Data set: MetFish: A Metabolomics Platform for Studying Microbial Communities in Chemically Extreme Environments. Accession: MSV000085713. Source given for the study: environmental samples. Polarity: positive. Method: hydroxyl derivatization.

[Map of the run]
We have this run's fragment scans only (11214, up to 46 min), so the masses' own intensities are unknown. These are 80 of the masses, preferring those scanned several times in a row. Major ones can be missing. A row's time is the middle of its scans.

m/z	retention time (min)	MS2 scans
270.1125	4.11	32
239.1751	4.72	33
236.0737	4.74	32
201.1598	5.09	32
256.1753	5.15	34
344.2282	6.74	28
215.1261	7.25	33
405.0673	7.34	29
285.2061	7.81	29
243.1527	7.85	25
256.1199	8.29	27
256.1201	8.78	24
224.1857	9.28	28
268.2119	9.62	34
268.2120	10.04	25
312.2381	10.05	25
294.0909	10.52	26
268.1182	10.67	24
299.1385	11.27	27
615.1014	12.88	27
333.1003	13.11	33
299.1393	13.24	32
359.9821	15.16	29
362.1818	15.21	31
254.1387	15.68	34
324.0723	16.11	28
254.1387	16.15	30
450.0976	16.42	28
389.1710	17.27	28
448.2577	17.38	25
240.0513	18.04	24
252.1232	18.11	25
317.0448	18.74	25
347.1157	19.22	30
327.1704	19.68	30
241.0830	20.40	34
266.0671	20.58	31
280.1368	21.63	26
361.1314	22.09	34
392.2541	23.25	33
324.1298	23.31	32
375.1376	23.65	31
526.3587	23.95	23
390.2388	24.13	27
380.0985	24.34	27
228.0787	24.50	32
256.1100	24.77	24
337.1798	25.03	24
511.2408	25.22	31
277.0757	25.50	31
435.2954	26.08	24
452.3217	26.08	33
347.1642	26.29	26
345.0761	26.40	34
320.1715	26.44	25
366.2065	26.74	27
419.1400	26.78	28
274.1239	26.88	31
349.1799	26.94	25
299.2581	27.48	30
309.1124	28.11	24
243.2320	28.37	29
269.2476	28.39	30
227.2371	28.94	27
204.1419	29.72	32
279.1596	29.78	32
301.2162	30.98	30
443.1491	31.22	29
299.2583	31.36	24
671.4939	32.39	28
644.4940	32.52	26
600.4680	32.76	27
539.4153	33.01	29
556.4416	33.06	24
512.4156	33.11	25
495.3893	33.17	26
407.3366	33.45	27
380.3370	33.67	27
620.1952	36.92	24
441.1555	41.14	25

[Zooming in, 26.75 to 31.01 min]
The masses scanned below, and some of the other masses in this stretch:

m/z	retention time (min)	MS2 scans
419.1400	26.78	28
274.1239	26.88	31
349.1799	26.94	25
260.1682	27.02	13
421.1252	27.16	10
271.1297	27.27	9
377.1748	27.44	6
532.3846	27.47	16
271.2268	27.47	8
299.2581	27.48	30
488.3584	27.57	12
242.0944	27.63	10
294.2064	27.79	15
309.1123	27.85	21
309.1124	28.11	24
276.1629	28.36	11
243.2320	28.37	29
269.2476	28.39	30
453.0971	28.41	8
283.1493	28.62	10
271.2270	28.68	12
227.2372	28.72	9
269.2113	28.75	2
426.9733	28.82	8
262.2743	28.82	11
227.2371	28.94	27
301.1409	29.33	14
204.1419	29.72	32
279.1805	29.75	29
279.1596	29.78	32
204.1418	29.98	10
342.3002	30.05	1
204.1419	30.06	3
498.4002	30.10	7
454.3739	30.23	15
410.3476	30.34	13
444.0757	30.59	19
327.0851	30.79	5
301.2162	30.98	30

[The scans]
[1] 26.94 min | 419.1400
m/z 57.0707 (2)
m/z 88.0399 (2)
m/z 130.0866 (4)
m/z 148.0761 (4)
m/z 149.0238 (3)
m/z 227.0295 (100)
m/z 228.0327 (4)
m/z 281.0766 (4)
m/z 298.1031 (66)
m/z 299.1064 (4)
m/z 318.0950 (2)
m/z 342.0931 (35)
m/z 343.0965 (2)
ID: Likely formula C16H17F6NO4 ([M+NH4]+, ion C16H21F6N2O4+). (p = 0.96).
Ranked candidates for C16H17F6NO4 [M+NH4]+: COC(=O)C(NC(=O)OCc1cc(C(F)(F)F)cc(C(F)(F)F)c1)C(C)C (in silico): 16%; CCCC(NC(=O)OCc1cc(C(F)(F)F)cc(C(F)(F)F)c1)C(=O)OC (in silico): 5%; none of these: 79%

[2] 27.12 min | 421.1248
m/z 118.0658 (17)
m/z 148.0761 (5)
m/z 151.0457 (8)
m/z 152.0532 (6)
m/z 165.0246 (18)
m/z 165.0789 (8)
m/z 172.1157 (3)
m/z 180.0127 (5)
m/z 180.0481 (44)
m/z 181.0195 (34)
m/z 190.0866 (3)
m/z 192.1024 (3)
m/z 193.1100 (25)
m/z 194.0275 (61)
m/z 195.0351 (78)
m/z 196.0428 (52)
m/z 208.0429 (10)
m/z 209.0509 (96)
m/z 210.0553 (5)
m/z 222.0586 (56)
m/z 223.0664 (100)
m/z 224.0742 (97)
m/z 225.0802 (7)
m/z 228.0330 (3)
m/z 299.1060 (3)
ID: Tentative composition C20H25N2O4S2+. (p = 0.58)

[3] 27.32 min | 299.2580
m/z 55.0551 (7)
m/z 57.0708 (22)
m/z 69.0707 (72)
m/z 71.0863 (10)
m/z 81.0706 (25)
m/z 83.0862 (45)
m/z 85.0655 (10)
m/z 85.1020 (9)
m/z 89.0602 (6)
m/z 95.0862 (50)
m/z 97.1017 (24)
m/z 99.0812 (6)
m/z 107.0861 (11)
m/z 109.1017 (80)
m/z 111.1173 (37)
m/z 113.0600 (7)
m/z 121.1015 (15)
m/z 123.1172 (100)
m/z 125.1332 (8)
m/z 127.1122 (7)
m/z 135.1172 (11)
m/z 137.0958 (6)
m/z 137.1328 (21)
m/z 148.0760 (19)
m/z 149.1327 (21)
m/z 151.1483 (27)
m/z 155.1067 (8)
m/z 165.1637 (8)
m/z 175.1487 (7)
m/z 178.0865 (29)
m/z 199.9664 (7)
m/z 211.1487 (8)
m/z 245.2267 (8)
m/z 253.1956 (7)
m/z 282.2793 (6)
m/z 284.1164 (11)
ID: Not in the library, but it fragments like S-Methoprene (COC(C)(C)CCCC(C)C=CC=C(C)CC(=O)OC(C)C) offset by -12.0000 = -C. So [M+H]+ of C18H34O3. The scaffold is a hypothesis.

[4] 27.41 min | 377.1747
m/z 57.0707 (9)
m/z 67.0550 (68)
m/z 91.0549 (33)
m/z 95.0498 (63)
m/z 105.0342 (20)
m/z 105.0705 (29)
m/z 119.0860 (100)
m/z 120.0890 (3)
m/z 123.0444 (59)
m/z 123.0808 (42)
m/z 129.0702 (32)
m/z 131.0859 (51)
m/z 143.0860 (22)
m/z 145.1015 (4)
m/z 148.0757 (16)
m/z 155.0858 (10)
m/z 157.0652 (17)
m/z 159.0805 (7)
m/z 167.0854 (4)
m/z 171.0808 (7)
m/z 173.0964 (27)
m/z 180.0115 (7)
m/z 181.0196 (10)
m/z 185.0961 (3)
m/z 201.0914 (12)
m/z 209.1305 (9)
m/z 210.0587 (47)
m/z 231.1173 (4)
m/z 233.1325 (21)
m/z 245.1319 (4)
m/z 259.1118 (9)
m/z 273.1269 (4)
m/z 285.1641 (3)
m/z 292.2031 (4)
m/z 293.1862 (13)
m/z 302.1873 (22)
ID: Fragments with one fitting formula: 67.0550 C5H7+, 57.0707 C4H9+. No confident formula. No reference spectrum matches.

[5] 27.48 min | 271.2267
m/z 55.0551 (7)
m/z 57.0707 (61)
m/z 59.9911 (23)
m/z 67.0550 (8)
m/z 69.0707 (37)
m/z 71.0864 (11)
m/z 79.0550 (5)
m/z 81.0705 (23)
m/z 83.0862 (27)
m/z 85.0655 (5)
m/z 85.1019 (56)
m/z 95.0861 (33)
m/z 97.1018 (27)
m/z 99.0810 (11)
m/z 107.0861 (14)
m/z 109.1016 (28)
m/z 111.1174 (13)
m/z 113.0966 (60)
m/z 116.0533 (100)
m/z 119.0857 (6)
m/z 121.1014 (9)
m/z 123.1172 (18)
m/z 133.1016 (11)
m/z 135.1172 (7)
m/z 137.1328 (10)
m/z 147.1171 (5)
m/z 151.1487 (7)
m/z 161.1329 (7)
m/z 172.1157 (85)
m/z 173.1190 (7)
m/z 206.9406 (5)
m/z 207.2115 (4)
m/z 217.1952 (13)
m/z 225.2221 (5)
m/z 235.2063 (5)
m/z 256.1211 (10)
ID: Neutral losses: 3 H2O to 217.1952. Likely formula C16H30O3 ([M+H]+, ion C16H31O3+). (p = 0.95)

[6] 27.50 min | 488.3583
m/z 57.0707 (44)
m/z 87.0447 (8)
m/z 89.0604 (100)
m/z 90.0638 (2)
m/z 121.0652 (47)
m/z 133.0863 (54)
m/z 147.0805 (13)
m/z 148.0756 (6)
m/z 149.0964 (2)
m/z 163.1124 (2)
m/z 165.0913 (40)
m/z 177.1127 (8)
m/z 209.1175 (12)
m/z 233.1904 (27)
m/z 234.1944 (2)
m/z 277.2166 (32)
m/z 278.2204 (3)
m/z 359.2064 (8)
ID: Tentatively CC(C)(C)CC(C)(C)c1ccc(OCCOCCOCCOCCOCCOCCO)cc1 or a related isomer (C26H46O7, [M+NH4]+). (p = 0.52).
Ranked candidates for C26H46O7 [M+NH4]+: CC(C)(C)CC(C)(C)c1ccc(OCCOCCOCCOCCOCCOCCO)cc1: 45%; none of these: 55%

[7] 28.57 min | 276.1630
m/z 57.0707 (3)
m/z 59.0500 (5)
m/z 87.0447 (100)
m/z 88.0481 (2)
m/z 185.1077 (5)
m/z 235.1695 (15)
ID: Fragments with one fitting formula: 87.0447 C4H7O2+, 59.0500 C3H7O+. Tentative formulas, best first: C13H26NO3S+ 0.38. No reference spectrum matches.

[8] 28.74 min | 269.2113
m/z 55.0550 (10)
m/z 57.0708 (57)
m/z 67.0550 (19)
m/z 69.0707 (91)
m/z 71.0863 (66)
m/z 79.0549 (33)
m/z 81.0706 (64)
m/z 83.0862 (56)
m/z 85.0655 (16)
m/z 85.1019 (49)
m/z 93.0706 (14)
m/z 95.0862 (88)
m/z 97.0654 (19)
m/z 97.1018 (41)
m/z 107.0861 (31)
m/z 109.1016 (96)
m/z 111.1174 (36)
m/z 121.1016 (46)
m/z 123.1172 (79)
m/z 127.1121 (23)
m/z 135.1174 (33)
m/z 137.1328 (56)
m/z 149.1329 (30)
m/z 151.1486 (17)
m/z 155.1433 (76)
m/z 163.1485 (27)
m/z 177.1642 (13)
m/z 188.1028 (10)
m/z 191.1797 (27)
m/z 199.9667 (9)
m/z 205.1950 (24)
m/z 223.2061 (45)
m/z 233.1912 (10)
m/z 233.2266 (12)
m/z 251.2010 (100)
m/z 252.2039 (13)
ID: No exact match. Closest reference: FA 16:1 ([M+H]+ 255.2319), shifted by +13.9793 (+O -H2). Ion C16H29O3+, neutral C16H28O3. Likely change: CH2 oxidized to a carbonyl. The link is tentative.

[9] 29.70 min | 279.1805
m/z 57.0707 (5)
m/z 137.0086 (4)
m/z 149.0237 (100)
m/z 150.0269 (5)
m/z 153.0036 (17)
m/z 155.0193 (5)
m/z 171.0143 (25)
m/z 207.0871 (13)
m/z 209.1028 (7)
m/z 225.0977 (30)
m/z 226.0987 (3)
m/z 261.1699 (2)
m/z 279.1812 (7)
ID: Tentative formulas, best first: C14H23N4O2+ 0.15. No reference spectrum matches.

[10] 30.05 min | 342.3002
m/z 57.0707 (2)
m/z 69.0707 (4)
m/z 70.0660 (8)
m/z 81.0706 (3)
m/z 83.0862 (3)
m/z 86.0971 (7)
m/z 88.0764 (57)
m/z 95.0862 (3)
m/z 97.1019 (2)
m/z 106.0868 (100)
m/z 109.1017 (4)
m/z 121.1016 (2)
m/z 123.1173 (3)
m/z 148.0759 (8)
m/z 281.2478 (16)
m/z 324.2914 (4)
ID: Likely formula C20H39NO3 ([M+H]+, ion C20H40NO3+). (p = 0.98)

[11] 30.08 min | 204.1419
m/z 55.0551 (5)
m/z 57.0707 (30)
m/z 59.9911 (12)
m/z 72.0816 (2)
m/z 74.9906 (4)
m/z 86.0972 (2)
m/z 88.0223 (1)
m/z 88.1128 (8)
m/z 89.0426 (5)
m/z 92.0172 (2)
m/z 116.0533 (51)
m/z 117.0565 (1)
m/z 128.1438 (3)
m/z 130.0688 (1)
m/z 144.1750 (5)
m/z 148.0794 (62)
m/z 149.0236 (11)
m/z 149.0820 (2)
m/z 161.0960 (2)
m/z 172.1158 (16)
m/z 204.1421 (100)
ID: Neutral losses: CH4O to 172.1158, C4H8 to 148.0794. Tentatively O-methyl N,N-dibutylcarbamothioate, CCCCN(CCCC)C(=S)OC or a related isomer (C10H21NOS, [M+H]+). (p = 0.51). Class: Organonitrogen compounds.
Ranked candidates for C10H21NOS [M+H]+: O-methyl N,N-dibutylcarbamothioate, CCCCN(CCCC)C(=S)OC: 40%; none of these: 60%

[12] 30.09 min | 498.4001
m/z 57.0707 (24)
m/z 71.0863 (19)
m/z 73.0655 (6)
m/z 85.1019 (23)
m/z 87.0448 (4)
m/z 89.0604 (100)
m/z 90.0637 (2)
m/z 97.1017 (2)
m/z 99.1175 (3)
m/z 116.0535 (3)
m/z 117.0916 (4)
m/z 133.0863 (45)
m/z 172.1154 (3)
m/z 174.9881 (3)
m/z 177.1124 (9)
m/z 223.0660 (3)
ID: Likely formula C25H52O8 ([M+NH4]+, ion C25H56NO8+). (p = 0.98)

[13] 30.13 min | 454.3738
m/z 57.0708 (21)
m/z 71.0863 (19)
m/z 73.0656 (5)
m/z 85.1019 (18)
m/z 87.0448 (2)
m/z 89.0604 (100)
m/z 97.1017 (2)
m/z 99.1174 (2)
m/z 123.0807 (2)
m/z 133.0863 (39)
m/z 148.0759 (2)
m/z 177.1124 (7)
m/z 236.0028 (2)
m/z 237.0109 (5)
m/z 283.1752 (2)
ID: Tentatively CCCCCCCCCCCOCCOCCOCCOCCOCCOCCO or a related isomer (C23H48O7, [M+NH4]+). (p = 0.53).
Ranked candidates for C23H48O7 [M+NH4]+: CCCCCCCCCCCOCCOCCOCCOCCOCCOCCO: 39%; none of these: 61%

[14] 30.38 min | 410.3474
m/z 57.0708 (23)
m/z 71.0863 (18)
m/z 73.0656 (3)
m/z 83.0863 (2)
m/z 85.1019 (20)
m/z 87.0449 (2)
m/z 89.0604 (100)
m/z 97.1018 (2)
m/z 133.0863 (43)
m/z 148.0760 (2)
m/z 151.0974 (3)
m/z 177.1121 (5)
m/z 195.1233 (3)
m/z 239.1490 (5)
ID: Tentatively 2-[2-[2-[2-(2-undecoxyethoxy)ethoxy]ethoxy]ethoxy]ethanol, CCCCCCCCCCCOCCOCCOCCOCCOCCO or a related isomer (C21H44O6, [M+NH4]+). (p = 0.53).
Ranked candidates for C21H44O6 [M+NH4]+: 2-[2-[2-[2-(2-undecoxyethoxy)ethoxy]ethoxy]ethoxy]ethanol, CCCCCCCCCCCOCCOCCOCCOCCOCCO: 34%; CC(C)CCCCCCCCOCCOCCOCCOCCOCCO: 6%; CCCCCCCC(C)CCOCCOCCOCCOCCOCCO: 5%; CCC(C)CCCCCCCOCCOCCOCCOCCOCCO: 5%; none of these: 50%

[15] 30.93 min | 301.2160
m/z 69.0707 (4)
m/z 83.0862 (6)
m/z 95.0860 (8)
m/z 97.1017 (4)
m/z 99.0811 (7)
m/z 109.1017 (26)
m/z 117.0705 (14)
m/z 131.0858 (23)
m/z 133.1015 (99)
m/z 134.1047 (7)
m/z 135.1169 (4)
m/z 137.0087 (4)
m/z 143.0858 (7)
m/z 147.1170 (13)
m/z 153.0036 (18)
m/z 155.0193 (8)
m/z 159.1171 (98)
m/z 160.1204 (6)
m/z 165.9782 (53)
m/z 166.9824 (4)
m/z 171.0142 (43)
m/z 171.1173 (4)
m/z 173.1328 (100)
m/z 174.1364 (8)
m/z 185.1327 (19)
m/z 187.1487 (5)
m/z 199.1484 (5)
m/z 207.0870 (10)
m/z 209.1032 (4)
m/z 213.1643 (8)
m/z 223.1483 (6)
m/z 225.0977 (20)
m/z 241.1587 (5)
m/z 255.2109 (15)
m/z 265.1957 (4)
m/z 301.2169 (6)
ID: The ion is C20H29O2+. (p = 1.00) Class: Prenol lipids.

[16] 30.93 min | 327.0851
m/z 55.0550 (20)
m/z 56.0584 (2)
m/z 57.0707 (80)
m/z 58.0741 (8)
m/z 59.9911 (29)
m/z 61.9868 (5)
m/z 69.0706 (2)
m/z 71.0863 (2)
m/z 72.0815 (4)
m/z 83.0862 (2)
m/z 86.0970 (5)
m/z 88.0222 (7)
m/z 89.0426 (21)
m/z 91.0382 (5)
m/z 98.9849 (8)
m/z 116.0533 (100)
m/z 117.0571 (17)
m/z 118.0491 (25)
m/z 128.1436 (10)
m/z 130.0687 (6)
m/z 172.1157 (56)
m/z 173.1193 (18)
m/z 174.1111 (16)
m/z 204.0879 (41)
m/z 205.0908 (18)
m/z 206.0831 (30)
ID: Fragments with one fitting formula: 118.0491 C4H8NO3+, 57.0707 C4H9+, 55.0550 C4H7+. Tentative formulas, best first: C10H19N2O8S+ 0.17. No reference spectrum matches.

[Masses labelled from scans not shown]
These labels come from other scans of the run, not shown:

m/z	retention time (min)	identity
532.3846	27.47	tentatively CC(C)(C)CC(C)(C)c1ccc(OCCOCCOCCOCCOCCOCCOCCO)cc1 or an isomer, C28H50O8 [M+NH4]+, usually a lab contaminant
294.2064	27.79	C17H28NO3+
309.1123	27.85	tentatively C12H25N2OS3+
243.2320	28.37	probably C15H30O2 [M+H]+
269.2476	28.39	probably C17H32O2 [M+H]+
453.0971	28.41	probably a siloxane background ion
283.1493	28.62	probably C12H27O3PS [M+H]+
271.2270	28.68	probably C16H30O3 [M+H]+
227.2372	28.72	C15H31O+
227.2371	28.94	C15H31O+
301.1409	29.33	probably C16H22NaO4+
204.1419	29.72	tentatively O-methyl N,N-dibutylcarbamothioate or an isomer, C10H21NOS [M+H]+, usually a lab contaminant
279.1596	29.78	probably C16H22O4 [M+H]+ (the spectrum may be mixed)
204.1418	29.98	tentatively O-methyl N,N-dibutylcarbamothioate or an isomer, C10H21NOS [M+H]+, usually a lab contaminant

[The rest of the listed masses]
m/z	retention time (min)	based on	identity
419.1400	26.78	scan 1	probably C16H17F6NO4 [M+NH4]+
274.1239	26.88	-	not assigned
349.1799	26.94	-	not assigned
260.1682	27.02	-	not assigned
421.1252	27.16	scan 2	tentatively C20H25N2O4S2+
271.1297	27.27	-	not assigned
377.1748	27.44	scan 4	not assigned
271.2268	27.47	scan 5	probably C16H30O3 [M+H]+
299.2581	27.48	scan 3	probably C18H34O3 [M+H]+
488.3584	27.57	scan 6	tentatively CC(C)(C)CC(C)(C)c1ccc(OCCOCCOCCOCCOCCOCCO)cc1 or an isomer, C26H46O7 [M+NH4]+, usually a lab contaminant
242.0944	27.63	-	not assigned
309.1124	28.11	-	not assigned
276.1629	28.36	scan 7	not assigned
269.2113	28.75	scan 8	probably C16H28O3 [M+H]+
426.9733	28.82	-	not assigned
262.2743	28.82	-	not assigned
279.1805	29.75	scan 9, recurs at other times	not assigned (perhaps background, or a peak's tail)
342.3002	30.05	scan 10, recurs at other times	probably C20H39NO3 [M+H]+ (perhaps background, or a peak's tail)
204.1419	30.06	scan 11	tentatively O-methyl N,N-dibutylcarbamothioate or an isomer, C10H21NOS [M+H]+, usually a lab contaminant
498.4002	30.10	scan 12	probably C25H52O8 [M+NH4]+
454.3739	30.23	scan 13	tentatively CCCCCCCCCCCOCCOCCOCCOCCOCCOCCO or an isomer, C23H48O7 [M+NH4]+, usually a lab contaminant
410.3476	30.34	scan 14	tentatively 2-[2-[2-[2-(2-undecoxyethoxy)ethoxy]ethoxy]ethoxy]ethanol or an isomer, C21H44O6 [M+NH4]+, usually a lab contaminant
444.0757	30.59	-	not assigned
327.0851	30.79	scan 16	not assigned
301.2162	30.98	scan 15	C20H29O2+